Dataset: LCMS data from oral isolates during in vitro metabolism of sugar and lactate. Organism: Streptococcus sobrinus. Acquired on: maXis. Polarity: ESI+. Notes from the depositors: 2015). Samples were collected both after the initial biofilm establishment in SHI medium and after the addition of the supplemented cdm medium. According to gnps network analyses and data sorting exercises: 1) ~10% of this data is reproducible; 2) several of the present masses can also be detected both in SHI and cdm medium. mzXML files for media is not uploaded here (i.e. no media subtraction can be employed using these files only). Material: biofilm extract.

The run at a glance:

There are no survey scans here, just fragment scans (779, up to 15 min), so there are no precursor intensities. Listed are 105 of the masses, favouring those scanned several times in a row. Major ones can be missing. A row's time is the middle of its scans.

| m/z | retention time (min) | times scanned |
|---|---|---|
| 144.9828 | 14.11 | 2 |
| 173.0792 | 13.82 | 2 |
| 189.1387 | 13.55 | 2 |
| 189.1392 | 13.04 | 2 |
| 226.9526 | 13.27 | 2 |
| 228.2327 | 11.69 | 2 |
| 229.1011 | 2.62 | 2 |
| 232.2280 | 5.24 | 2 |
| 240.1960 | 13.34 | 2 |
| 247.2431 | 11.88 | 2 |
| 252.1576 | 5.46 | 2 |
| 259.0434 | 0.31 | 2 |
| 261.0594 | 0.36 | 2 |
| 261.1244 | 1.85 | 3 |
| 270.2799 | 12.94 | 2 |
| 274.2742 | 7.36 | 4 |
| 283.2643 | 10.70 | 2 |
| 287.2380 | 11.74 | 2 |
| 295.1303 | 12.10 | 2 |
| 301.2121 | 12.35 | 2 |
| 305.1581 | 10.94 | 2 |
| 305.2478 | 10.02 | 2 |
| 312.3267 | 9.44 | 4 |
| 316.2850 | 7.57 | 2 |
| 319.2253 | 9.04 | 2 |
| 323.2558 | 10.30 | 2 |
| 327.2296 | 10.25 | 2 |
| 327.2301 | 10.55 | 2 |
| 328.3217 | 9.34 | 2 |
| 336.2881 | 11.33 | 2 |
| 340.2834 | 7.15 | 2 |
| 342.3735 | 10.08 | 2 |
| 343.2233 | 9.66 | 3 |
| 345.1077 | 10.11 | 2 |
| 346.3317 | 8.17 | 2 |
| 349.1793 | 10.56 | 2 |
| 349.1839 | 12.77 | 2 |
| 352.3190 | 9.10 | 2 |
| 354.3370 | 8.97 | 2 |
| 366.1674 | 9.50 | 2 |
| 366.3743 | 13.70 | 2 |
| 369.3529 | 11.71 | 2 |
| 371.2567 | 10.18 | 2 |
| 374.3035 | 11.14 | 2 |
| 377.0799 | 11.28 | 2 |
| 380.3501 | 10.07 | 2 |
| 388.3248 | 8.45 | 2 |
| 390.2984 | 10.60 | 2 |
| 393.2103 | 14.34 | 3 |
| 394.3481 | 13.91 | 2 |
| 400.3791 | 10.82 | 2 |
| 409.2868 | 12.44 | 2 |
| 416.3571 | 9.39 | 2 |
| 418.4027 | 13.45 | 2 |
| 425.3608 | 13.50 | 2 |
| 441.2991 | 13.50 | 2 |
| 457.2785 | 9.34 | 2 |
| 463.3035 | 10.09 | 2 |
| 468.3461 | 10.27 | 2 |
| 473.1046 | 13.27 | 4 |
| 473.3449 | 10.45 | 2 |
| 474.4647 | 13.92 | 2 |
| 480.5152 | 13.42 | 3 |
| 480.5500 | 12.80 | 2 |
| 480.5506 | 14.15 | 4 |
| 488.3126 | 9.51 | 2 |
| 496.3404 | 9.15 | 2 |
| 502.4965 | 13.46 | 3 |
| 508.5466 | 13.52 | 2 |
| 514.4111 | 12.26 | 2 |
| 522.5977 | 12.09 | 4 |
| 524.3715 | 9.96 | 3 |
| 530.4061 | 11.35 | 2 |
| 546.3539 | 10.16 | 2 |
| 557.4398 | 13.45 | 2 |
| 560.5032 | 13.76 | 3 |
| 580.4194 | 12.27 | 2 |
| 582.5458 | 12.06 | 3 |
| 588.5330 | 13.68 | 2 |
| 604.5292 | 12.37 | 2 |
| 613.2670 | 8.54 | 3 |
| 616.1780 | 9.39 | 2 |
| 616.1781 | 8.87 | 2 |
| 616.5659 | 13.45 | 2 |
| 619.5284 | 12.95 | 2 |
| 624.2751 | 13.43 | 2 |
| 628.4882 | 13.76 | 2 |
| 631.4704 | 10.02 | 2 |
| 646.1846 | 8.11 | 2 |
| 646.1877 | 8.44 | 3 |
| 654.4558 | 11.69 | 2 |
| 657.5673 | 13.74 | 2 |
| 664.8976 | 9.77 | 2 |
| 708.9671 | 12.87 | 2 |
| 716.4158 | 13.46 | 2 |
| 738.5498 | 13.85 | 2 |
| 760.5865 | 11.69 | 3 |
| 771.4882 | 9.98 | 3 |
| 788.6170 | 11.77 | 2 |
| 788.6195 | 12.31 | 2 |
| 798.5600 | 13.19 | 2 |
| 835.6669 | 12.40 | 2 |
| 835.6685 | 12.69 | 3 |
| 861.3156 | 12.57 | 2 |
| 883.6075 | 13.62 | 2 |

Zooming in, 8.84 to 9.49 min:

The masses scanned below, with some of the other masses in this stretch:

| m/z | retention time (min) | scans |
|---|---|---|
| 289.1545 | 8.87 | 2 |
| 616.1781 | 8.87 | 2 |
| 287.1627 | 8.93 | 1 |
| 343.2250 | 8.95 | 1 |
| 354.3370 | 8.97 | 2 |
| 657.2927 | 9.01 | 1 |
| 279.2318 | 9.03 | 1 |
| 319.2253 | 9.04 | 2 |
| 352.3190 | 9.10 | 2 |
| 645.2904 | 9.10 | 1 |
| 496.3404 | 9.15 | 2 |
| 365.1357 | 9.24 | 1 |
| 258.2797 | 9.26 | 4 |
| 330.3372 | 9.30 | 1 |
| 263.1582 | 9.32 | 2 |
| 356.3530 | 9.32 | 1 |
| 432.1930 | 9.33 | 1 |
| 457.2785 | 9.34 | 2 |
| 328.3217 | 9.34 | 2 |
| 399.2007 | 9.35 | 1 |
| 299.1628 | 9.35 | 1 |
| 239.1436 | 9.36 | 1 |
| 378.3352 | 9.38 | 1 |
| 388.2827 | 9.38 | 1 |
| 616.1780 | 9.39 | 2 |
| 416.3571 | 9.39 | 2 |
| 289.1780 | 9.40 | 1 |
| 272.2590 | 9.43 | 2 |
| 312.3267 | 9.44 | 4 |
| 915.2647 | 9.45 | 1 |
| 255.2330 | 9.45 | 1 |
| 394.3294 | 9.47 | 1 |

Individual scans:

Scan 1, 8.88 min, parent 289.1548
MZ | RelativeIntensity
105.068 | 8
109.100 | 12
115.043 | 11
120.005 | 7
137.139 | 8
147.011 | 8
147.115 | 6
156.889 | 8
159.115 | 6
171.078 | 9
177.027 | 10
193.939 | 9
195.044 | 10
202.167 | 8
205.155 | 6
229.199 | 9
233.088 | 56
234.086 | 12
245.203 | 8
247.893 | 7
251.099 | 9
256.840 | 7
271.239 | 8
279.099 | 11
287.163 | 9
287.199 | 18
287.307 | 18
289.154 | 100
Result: Tentative composition C12H27NaO4P+. A better scan would help confirm this.

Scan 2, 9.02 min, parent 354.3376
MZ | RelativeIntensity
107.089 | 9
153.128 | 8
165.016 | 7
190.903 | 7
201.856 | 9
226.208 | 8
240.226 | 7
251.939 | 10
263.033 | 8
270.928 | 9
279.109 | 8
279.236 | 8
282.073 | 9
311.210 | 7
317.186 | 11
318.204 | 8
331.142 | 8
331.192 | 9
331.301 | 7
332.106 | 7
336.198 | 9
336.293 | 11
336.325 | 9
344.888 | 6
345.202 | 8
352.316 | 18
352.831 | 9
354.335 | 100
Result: Tentative composition C22H44NO2+. A better scan would help confirm this.

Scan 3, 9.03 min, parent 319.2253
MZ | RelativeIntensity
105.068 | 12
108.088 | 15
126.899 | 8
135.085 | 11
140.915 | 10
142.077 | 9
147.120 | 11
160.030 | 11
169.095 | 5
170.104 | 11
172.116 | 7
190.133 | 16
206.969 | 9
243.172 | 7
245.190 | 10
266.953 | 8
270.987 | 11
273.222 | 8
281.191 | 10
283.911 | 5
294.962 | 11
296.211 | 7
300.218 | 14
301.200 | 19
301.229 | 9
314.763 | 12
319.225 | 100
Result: Ion formula C20H31O3+; adduct and structure open. A better scan would help confirm this.

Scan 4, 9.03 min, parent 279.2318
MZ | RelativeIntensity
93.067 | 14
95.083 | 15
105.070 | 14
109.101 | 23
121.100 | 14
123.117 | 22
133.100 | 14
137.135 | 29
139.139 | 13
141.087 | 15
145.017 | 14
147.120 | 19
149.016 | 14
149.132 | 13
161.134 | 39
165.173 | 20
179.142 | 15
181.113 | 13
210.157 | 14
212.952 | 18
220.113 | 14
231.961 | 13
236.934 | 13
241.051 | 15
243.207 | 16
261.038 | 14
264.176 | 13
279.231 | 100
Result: Tentative composition C18H31O2+. Some main peaks are unassigned, so the spectrum may be mixed.

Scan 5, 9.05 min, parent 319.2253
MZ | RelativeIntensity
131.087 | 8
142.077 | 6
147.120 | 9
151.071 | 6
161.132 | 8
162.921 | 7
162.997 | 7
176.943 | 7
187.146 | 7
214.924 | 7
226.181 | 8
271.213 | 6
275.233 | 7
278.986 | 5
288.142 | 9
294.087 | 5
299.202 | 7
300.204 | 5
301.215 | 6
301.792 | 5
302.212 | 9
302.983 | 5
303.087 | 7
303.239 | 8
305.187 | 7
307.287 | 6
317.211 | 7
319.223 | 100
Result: Tentative composition C20H31O3+. A better scan would help confirm this.

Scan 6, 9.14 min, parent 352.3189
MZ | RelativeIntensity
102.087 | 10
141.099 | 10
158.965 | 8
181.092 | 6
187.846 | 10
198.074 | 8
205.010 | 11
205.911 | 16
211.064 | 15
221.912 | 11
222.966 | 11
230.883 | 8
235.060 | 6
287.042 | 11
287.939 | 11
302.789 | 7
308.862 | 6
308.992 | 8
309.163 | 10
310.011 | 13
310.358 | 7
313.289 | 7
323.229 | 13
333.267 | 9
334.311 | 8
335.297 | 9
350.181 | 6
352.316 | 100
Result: Tentative composition C20H43NNaO2+. This ion alone may not settle the call. Some main peaks are unassigned, so the spectrum may be mixed.

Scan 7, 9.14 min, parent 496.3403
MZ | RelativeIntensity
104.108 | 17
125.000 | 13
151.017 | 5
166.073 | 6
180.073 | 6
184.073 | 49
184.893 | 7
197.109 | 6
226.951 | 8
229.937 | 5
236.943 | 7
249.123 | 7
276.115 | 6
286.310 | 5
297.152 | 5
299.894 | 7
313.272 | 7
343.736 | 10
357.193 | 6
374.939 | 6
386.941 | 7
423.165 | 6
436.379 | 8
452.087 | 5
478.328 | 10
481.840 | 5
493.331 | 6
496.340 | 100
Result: lysophosphatidylcholine; LPC 16:0; C24H50NO7P; [M+H]+.
Assigned peaks:
- 104.108 = C5H14NO+
- 125.000 = C2H6O4P+
- 249.123 = C11H22O4P+
- 286.310 = C18H40NO+
- 313.272 = C19H37O3+ (loss of C5H14NO4P)
- 478.328 = C24H49NO6P+ (loss of H2O)
- 496.340 = C24H51NO7P+ (precursor)

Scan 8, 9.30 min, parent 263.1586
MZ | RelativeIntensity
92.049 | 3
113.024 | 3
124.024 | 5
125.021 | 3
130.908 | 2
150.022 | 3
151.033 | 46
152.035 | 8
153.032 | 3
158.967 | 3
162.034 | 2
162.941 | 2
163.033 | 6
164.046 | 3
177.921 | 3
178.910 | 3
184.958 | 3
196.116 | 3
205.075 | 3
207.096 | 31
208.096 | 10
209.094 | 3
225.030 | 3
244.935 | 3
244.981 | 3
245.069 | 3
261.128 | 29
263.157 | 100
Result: C15H23N2S+; most likely C15H22N2S as [M+H]+. No structure assigned. Class: Benzothiazoles. A better scan would help confirm this.
Structure candidates for C15H22N2S [M+H]+, most likely first:
- N,N-dibutyl-1,3-benzothiazol-2-amine, CCCCN(CCCC)c1nc2ccccc2s1 37%
- N,N-bis(2-methylpropyl)-1,3-benzothiazol-2-amine, CC(C)CN(CC(C)C)c1nc2ccccc2s1 3%
- none of these 60%
Assigned peaks:
- 92.049 = C6H6N+ (loss of C9H17NS)
- 151.033 = C7H7N2S+ (loss of C8H16)
- 163.033 = C8H7N2S+ (loss of C7H16)
- 196.116 = C11H18NS+ (loss of C4H5N)
- 207.096 = C11H15N2S+ (loss of C4H8)
- 263.157 = C15H23N2S+ (precursor)

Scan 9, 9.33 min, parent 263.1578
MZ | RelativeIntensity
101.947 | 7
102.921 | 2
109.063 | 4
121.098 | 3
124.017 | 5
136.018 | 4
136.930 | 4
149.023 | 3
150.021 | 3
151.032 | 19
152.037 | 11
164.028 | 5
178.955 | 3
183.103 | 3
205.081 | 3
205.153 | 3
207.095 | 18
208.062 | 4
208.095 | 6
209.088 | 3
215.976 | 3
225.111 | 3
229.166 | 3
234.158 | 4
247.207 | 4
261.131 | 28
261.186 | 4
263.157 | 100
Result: Tentative composition C15H23N2S+. A better scan would help confirm this.

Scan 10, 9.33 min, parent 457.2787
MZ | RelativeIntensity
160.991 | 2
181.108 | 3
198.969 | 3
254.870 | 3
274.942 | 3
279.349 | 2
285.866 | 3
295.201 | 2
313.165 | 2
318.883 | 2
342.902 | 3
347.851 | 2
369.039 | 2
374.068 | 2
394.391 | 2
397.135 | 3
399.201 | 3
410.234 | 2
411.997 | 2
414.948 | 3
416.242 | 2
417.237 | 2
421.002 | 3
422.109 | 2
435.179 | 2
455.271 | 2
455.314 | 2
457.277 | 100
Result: Tentative composition C22H42NaO8+. This ion alone may not settle the call.

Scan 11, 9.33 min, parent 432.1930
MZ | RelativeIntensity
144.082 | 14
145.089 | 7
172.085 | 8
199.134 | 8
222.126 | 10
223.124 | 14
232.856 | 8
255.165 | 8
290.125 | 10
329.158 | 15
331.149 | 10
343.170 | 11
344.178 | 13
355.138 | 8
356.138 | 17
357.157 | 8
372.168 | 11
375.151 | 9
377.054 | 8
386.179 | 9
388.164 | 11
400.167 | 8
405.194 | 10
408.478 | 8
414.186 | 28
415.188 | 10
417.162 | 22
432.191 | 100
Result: Mass differences fit CH4O to 400.167, C2H4O2 to 372.168, C2H5NO2 to 357.157.

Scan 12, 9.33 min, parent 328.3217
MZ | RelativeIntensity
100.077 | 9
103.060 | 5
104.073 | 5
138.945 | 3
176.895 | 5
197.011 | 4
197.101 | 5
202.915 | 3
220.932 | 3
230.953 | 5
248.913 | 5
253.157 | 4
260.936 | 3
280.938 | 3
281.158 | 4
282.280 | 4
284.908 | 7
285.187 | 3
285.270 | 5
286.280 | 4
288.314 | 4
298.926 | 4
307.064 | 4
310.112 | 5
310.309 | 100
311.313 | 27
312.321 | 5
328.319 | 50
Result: Ion formula C20H42NO2+; adduct and structure open.
Assigned peaks:
- 100.077 = C5H10NO+
- 282.280 = C18H36NO+ (loss of C2H6O)
- 310.309 = C20H40NO+ (loss of H2O)
- 328.319 = C20H42NO2+ (precursor)

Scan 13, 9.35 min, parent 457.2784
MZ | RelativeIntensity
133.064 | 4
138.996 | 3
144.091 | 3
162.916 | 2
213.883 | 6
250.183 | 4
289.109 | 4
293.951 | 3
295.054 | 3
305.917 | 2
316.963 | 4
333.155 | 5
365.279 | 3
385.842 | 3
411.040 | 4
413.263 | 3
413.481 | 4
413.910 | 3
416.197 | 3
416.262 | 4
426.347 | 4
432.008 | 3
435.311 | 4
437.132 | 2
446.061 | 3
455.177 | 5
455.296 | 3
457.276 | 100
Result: Tentative composition C22H42NaO8+. This ion alone may not settle the call.

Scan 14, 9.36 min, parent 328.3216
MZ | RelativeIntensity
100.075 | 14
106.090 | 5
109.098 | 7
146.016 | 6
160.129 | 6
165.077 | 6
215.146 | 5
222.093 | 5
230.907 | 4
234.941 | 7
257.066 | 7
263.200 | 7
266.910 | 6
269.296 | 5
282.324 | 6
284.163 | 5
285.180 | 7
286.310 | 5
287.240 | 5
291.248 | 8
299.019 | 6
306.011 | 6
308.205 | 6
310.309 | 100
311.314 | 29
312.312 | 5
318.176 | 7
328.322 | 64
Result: C20H42NO2+; most likely C20H41NO2 as [M+H]+. No structure assigned.
Assigned peaks:
- 100.075 = C5H10NO+
- 286.310 = C18H40NO+ (loss of C2H2O)
- 310.309 = C20H40NO+ (loss of H2O)
- 328.322 = C20H42NO2+ (precursor)

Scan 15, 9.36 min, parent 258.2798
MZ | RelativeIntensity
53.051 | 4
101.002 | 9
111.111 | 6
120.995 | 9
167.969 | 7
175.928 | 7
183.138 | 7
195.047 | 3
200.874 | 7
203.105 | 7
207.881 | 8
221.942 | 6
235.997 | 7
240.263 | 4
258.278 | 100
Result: Tentative composition C16H36NO+. A better scan would help confirm this.

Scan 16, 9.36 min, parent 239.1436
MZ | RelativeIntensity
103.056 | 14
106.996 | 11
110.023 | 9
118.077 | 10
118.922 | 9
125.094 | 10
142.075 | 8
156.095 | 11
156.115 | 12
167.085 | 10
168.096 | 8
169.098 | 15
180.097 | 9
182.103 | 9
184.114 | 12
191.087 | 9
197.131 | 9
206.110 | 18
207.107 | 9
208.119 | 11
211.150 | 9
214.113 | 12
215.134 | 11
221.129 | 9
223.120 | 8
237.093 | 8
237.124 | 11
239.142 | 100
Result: Ion formula C17H19O+; adduct and structure open. A better scan would help confirm this.

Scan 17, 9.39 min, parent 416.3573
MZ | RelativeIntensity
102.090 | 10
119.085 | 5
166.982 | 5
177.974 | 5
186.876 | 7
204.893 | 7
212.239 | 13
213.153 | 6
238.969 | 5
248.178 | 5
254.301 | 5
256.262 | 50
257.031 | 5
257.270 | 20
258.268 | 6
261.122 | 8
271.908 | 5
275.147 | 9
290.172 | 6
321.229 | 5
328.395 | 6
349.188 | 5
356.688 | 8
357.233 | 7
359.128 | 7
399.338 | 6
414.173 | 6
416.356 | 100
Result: Mass differences fit C6H10O5 to 254.301. Tentative formulas, best first: C27H46NO2+, score 0.48.

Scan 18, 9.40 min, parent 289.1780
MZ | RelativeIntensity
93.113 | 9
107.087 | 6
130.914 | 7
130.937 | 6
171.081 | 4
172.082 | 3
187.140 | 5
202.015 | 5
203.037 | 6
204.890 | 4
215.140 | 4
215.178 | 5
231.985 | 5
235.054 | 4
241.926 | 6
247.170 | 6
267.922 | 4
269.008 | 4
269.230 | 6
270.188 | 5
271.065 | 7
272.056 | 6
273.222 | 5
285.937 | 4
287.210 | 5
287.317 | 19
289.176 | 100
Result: Mass differences fit C2H2O3 to 215.178. By mass alone: 107.087 C8H11+.

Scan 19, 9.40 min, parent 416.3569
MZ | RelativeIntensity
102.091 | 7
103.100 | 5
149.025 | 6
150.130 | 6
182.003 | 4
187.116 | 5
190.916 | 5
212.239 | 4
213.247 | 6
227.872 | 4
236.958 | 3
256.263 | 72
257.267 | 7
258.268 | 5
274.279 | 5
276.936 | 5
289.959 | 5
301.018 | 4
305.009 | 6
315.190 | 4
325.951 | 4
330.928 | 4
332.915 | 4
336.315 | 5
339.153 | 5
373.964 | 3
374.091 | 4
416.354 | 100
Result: Tentative formulas, best first: C27H46NO2+, score 0.65; C24H50NO2S+, score 0.12. If right, neutral C27H45NO2, [M+H]+. Under C27H46NO2+: assigned product ions: 256.263 C16H34NO+, 212.239 C14H30N+, 102.091 C5H12NO+.

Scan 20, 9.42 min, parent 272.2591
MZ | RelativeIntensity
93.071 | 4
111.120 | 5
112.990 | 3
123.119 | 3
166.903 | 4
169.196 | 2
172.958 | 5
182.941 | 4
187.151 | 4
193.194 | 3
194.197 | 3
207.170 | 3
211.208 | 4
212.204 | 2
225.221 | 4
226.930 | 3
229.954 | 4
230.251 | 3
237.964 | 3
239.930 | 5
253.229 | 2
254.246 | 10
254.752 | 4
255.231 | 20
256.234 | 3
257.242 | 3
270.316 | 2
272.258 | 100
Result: C16H34NO2+; most likely C16H33NO2 as [M+H]+. No structure assigned.

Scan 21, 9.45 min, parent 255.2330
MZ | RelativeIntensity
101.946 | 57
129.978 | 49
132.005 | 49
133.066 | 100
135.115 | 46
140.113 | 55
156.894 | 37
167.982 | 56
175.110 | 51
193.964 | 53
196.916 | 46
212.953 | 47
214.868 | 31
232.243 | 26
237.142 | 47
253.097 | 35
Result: Elutes with scan 20, and the two masses fit one molecule, C16H33NO2, as [M+H]+ there and [M+H-NH3]+ here. The ion is then C16H31O2+.

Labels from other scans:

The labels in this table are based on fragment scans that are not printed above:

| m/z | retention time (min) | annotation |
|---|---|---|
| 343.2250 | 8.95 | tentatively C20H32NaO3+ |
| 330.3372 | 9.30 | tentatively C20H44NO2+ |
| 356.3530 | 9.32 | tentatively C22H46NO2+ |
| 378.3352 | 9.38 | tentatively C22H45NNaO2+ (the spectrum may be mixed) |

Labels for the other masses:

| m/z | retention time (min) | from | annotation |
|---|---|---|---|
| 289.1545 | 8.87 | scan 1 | tentatively C12H27NaO4P+ |
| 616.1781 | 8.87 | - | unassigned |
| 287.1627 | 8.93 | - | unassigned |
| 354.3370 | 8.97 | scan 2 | tentatively C22H44NO2+ |
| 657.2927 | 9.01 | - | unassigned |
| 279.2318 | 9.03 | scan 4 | tentatively C18H31O2+ (the spectrum may be mixed) |
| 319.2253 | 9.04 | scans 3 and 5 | probably C20H31O3+ |
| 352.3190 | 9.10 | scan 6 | tentatively C20H43NNaO2+ (the spectrum may be mixed) |
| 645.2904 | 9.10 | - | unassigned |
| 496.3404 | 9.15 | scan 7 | LPC 16:0, C24H50NO7P [M+H]+ |
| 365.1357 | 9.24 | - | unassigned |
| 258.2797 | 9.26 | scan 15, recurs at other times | tentatively C16H36NO+ (perhaps background, or a peak's tail) |
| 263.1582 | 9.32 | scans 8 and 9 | probably C15H22N2S [M+H]+ |
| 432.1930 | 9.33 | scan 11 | unassigned |
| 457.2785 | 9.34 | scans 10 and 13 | tentatively C22H42NaO8+ |
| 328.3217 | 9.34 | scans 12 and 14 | probably C20H41NO2 [M+H]+ |
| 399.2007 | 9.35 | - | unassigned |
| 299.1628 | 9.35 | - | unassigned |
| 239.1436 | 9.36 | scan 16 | probably C17H19O+ |
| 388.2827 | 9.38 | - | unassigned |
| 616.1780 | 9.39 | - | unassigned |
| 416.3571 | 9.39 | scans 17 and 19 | unassigned |
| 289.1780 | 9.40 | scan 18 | unassigned |
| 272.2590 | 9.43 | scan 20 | probably C16H33NO2 [M+H]+ |
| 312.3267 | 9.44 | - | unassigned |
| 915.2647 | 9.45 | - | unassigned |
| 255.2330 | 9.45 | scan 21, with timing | probably [M+H-NH3]+ of the molecule that gives 272.2590 (C16H33NO2) |
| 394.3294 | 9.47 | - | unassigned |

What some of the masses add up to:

- At 9.43 min, 2 masses probably come from one molecule, C16H33NO2: 272.2590 [M+H]+ and 255.2330 [M+H-NH3]+.